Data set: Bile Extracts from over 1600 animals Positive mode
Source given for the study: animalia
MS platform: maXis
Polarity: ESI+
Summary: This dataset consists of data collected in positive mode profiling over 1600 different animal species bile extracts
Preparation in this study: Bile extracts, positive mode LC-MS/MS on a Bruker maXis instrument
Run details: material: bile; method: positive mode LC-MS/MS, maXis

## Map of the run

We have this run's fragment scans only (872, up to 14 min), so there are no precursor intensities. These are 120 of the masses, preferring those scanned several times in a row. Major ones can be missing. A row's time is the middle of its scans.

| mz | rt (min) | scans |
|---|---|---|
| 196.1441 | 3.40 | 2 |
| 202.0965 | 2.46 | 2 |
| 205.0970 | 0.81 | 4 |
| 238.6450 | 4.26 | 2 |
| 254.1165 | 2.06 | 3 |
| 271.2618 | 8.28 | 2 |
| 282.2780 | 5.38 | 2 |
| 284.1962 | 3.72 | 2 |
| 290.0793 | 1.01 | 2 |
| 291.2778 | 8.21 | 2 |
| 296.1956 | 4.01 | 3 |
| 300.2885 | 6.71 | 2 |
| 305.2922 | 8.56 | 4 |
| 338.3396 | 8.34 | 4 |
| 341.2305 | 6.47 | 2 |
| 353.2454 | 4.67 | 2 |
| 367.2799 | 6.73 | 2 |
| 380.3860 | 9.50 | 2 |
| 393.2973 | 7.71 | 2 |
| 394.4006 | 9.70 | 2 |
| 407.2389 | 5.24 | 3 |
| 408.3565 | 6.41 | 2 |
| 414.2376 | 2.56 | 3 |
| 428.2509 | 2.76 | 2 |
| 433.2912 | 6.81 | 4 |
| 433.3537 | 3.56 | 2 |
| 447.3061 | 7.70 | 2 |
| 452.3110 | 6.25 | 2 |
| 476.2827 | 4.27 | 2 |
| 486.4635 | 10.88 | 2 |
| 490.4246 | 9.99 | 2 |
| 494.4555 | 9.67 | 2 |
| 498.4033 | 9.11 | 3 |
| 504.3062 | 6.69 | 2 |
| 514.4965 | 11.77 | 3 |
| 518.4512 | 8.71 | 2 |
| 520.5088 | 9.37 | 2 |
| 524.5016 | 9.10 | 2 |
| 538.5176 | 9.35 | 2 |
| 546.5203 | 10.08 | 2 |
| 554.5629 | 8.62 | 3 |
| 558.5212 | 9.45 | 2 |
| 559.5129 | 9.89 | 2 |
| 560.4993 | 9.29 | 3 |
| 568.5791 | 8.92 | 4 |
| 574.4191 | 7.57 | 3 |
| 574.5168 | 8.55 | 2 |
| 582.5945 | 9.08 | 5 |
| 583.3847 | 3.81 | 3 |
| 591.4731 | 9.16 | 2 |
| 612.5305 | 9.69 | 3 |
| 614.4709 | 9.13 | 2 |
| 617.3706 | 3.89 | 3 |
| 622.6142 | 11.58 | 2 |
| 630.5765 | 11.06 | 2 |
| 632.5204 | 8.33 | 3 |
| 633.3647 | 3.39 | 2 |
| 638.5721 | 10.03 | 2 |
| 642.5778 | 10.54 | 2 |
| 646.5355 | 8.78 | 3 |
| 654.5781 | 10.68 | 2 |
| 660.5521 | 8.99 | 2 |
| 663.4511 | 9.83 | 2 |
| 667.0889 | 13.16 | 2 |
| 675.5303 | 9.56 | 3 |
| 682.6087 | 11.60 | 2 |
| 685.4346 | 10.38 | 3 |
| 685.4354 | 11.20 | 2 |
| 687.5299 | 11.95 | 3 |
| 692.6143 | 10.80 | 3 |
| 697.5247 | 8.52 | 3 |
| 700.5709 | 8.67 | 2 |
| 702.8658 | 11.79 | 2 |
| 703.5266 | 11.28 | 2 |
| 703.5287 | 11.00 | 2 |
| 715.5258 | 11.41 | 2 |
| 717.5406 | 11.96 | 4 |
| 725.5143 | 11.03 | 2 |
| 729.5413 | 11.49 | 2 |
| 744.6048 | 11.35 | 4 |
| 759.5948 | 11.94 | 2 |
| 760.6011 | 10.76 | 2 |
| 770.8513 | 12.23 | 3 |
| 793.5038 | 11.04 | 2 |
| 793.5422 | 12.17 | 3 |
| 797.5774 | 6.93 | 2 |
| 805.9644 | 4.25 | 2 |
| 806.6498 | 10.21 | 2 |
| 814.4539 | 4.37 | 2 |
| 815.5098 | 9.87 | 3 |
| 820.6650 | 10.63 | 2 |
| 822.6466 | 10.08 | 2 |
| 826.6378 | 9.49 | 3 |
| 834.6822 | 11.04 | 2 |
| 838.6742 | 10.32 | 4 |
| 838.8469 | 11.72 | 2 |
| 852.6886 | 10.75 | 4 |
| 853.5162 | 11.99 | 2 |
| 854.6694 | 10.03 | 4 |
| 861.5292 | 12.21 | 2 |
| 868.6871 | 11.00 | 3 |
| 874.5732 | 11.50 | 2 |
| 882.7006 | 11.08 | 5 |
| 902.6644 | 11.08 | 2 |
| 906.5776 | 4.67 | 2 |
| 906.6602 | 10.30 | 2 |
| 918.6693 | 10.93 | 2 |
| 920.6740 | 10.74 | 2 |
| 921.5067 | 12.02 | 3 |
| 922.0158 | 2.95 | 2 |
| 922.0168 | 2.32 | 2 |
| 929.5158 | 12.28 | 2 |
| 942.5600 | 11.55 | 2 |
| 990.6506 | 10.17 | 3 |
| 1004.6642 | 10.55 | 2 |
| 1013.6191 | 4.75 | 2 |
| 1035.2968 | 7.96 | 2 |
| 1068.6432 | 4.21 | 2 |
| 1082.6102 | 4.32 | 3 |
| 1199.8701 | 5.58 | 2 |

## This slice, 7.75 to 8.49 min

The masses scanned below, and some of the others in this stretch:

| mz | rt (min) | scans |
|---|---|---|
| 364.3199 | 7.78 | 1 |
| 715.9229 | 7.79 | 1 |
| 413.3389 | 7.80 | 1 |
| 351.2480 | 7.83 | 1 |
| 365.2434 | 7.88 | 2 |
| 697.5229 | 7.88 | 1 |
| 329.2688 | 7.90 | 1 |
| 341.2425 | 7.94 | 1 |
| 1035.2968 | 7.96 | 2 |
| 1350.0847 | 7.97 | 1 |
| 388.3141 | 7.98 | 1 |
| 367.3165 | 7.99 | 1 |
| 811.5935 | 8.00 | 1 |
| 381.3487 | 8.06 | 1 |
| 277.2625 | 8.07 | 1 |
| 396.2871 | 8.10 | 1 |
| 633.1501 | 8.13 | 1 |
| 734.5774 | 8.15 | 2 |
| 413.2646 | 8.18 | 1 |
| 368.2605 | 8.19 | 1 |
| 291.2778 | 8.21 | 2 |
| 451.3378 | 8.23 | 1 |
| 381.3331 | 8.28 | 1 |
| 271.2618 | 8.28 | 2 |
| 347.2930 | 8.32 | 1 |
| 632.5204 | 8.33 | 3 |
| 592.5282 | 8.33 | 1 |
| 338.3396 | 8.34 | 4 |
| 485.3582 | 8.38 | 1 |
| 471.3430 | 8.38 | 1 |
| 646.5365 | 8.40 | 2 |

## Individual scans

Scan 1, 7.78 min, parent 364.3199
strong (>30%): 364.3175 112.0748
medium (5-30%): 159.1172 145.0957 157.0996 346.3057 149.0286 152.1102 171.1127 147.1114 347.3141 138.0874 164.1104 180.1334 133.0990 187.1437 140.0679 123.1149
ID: Best ion formula, uncertain: C23H42NO2+.

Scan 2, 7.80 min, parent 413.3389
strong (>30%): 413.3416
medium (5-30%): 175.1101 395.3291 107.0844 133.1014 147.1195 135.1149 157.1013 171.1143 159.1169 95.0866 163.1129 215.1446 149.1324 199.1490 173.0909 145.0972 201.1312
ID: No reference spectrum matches. No confident formula. Losses from the precursor: H2O to 395.3291. Small ions: 159.1169 C12H15+, 157.1013 C12H13+, 149.1324 C11H17+, 133.1014 C10H13+.

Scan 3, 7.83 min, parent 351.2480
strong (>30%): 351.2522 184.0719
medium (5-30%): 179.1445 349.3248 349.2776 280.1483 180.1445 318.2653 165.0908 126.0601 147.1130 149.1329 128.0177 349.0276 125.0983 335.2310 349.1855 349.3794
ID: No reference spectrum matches. No confident formula. Small ions: 149.1329 C11H17+.

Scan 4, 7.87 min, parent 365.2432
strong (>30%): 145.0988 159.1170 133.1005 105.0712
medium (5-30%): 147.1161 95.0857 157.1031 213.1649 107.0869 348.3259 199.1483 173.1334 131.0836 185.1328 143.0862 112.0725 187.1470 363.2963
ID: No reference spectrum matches. No confident formula. Small ions: 159.1170 C12H15+, 147.1161 C11H15+, 143.0862 C11H11+, 133.1005 C10H13+, 95.0857 C7H11+.

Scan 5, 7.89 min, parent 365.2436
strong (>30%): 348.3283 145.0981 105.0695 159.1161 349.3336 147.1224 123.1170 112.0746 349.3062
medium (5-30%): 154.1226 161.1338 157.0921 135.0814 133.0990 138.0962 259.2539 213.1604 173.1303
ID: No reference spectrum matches. No confident formula. Small ions: 159.1161 C12H15+, 154.1226 C9H16NO+, 147.1224 C5H15N4O+, 123.1170 C9H15+, 105.0695 C8H9+.

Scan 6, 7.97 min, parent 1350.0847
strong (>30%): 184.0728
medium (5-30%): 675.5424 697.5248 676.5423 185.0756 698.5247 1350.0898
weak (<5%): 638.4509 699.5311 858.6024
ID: Best ion formula, uncertain: C74H151N4O12P2+.
Peak formulas, by exact mass:
  184.0728 = C5H15NO4P+
  1350.0898 = precursor

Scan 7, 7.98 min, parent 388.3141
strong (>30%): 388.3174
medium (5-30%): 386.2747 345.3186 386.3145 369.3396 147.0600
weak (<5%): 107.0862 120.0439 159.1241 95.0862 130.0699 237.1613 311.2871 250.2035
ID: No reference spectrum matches. No confident formula. Small ions: 107.0862 C8H11+, 95.0862 C7H11+.

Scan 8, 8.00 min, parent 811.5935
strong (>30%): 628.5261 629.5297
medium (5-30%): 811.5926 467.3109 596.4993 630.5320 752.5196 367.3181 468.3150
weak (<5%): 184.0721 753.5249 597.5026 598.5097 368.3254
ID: Tentatively the lipid SM 38:2;O4 (C43H85N2O8P, [M+Na]+).
Peak formulas, by exact mass:
  752.5196 = C40H76NNaO8P+ (loss of C3H9N)

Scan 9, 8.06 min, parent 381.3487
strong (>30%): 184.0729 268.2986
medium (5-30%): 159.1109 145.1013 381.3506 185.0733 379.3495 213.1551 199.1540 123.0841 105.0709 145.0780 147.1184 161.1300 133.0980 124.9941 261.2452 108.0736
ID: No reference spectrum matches. No confident formula. Small ions: 145.1013 C11H13+.

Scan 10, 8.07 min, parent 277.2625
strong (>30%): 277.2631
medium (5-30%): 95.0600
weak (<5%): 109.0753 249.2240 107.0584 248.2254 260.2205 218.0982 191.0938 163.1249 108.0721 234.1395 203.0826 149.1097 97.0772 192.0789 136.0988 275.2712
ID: Best ion formula, uncertain: C18H33N2+.
Peak formulas, by exact mass:
  95.0600 = C5H7N2+
  109.0753 = C6H9N2+
  248.2254 = C16H28N2+•
  277.2631 = precursor

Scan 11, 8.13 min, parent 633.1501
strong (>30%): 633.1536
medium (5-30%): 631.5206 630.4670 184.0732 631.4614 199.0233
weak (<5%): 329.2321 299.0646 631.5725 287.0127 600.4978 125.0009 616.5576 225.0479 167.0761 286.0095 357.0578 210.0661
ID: Reads as siloxane background ion. This scan alone may not settle the call.

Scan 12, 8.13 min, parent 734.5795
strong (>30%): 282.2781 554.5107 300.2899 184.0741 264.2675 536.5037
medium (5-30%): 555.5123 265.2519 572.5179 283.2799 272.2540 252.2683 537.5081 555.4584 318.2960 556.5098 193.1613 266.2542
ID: Level 3: C40H79NO10 | [M+H]+ | HexCer 34:0;O4 or isomer. Class: hexosylceramide.
Peak formulas, by exact mass:
  264.2675 = C18H34N+
  265.2519 = C18H33O+
  282.2781 = C18H36NO+
  300.2899 = C18H38NO2+
  536.5037 = C34H66NO3+
  554.5107 = C34H68NO4+
  572.5179 = C38H68O3+•

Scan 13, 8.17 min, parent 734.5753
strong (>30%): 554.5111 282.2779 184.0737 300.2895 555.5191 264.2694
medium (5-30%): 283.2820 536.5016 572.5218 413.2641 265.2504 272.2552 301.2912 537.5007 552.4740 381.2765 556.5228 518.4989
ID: [M+H]+ of C40H79NO10. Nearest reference: HexCer 34:0;O4; the fit is partial. Belongs to hexosylceramide.
Peak formulas, by exact mass:
  264.2694 = C18H34N+
  265.2504 = C18H33O+
  282.2779 = C18H36NO+
  300.2895 = C18H38NO2+
  536.5016 = C34H66NO3+
  554.5111 = C34H68NO4+

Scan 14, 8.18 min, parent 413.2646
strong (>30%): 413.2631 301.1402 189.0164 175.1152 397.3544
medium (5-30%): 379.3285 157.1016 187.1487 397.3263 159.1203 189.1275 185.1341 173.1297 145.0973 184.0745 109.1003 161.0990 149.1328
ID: [M+Na]+ of C24H38O4; a weak lead is Dioctyl Phthalate, CCCCCCCCOC(=O)c1ccccc1C(=O)OCCCCCCCC or something close to it.

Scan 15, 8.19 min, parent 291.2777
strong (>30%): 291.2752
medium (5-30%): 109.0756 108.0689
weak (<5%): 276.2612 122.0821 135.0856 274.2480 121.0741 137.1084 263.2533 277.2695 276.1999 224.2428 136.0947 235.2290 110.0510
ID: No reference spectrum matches. Formula candidates: C19H35N2+, score 0.70. Top candidate: [M+H]+ of C19H34N2. Small ions: 109.0756 C6H9N2+.

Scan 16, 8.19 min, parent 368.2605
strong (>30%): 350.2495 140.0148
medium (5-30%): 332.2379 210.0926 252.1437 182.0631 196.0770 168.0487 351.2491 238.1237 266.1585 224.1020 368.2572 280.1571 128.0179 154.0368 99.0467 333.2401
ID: C21H38NO2S+; most likely C21H37NO2S as [M+H]+. No structure assigned.
Peak formulas, by exact mass:
  140.0148 = C6H6NOS+
  182.0631 = C9H12NOS+
  196.0770 = C10H14NOS+
  210.0926 = C11H16NOS+
  238.1237 = C13H20NOS+
  332.2379 = C21H34NS+ (loss of 2 H2O)
  350.2495 = C21H36NOS+ (loss of H2O)
  368.2572 = precursor

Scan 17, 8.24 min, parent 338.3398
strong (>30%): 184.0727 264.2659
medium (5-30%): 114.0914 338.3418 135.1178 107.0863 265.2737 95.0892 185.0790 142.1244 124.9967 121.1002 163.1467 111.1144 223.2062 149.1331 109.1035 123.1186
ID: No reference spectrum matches. No confident formula. Small ions: 121.1002 C9H13+, 114.0914 C6H12NO+, 107.0863 C8H11+.

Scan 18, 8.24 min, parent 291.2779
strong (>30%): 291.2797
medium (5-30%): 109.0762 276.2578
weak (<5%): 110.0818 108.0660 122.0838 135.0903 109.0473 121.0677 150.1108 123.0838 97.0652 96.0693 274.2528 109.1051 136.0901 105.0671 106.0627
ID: Best ion formula, uncertain: C19H35N2+. This scan alone may not settle the call.
Peak formulas, by exact mass:
  109.0762 = C6H9N2+
  122.0838 = C7H10N2+•
  135.0903 = C8H11N2+
  274.2528 = C19H32N+ (loss of NH3)
  291.2797 = precursor

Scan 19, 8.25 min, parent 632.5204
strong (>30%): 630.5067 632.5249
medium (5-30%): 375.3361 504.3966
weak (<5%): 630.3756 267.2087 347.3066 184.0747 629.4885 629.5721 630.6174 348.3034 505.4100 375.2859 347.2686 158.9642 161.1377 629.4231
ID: Best ion formula, uncertain: C39H70NO5+.

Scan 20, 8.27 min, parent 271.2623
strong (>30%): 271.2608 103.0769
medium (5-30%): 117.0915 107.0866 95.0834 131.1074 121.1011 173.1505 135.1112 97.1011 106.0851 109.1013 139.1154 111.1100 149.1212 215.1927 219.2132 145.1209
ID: The ion is C17H35O2+.

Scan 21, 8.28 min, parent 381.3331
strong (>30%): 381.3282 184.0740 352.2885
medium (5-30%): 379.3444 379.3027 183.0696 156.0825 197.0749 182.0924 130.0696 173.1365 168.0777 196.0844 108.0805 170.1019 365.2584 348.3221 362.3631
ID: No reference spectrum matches. No confident formula. Small ions: 170.1019 C6H12N5O+, 108.0805 C7H10N+.

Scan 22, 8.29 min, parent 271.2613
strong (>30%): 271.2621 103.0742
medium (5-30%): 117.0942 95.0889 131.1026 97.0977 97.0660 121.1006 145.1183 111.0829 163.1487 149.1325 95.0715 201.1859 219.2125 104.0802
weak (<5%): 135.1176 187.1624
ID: [M+H]+ of C17H34O2; a weak lead is Methyl hexadecanoate, CCCCCCCCCCCCCCCC(=O)OC or something close to it.

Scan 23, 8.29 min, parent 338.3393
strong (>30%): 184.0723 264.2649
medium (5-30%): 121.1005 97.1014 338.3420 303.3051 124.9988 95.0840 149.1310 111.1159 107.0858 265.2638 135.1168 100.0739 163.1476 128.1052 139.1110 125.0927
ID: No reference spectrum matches. No confident formula. Small ions: 135.1168 C10H15+, 121.1005 C9H13+, 111.1159 C8H15+, 107.0858 C8H11+, 97.1014 C7H13+.

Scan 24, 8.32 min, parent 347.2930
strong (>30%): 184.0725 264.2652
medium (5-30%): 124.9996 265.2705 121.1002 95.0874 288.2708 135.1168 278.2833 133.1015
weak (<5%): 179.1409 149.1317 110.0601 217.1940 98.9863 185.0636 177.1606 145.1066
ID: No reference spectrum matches. No confident formula. Small ions: 135.1168 C10H15+, 133.1015 C10H13+, 121.1002 C9H13+.

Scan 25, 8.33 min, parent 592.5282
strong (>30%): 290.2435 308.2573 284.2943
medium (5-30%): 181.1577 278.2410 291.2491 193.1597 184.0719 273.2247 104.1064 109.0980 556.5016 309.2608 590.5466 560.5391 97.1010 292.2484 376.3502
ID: Tentatively the lipid Cer 37:3;O3 (C37H69NO4, [M+H]+).
Peak formulas, by exact mass:
  97.1010 = C7H13+
  104.1064 = C5H14NO+
  181.1577 = C12H21O+
  284.2943 = C18H38NO+
  308.2573 = C19H34NO2+

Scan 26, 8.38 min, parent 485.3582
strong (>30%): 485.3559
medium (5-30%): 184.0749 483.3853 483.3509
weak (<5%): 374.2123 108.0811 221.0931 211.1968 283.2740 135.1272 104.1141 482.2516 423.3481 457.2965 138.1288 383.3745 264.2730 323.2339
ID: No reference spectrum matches. No confident formula. Small ions: 108.0811 C7H10N+.

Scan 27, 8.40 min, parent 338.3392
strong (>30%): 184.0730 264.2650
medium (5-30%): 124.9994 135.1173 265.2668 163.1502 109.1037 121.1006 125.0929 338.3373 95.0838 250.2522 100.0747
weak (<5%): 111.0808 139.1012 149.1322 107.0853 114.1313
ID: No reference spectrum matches. No confident formula. Small ions: 135.1173 C10H15+, 121.1006 C9H13+.

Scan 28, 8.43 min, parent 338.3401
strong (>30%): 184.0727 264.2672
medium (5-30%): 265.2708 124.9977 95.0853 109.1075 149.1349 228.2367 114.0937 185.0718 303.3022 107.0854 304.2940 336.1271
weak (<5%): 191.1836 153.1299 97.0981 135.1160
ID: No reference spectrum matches. No confident formula. Small ions: 107.0854 C8H11+, 95.0853 C7H11+.

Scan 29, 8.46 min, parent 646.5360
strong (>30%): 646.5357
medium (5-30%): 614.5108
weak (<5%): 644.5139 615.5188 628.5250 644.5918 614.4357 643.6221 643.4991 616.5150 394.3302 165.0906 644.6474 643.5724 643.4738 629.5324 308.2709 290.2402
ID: Best ion formula, uncertain: C40H72NO5+. This scan alone may not settle the call.

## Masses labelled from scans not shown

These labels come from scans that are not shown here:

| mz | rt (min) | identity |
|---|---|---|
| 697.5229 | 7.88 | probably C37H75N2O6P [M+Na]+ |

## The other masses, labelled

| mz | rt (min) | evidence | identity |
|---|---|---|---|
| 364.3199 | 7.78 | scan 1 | tentatively C23H42NO2+ |
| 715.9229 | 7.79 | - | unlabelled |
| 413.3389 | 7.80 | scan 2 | unlabelled |
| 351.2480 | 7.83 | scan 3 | unlabelled |
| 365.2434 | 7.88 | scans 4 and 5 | unlabelled |
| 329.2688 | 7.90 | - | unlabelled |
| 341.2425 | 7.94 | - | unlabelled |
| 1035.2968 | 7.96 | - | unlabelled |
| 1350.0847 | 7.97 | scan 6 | tentatively C74H151N4O12P2+ |
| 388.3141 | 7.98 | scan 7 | unlabelled |
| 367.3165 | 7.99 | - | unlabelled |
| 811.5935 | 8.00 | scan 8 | tentatively SM 38:2;O4, C43H85N2O8P [M+Na]+ |
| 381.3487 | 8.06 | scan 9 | unlabelled |
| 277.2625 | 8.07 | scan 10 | tentatively C18H33N2+ |
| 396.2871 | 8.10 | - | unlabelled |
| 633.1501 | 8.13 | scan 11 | probably a siloxane background ion |
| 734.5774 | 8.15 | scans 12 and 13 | tentatively HexCer 34:0;O4 or an isomer, C40H79NO10 [M+H]+ |
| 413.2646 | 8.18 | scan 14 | tentatively Dioctyl Phthalate or an isomer, C24H38O4 [M+Na]+, usually a lab contaminant |
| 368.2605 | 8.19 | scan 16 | probably C21H37NO2S [M+H]+ |
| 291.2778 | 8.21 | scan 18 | tentatively C19H35N2+ |
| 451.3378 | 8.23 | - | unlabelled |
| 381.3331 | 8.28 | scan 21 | unlabelled |
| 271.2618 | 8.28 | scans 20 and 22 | tentatively Methyl hexadecanoate or an isomer, C17H34O2 [M+H]+ |
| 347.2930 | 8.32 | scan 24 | unlabelled |
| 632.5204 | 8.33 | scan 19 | tentatively C39H70NO5+ |
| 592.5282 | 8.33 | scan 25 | tentatively Cer 37:3;O3, C37H69NO4 [M+H]+ |
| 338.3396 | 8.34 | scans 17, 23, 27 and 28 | unlabelled |
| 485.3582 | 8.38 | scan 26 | unlabelled |
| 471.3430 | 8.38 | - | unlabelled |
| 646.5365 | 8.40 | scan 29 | tentatively C40H72NO5+ |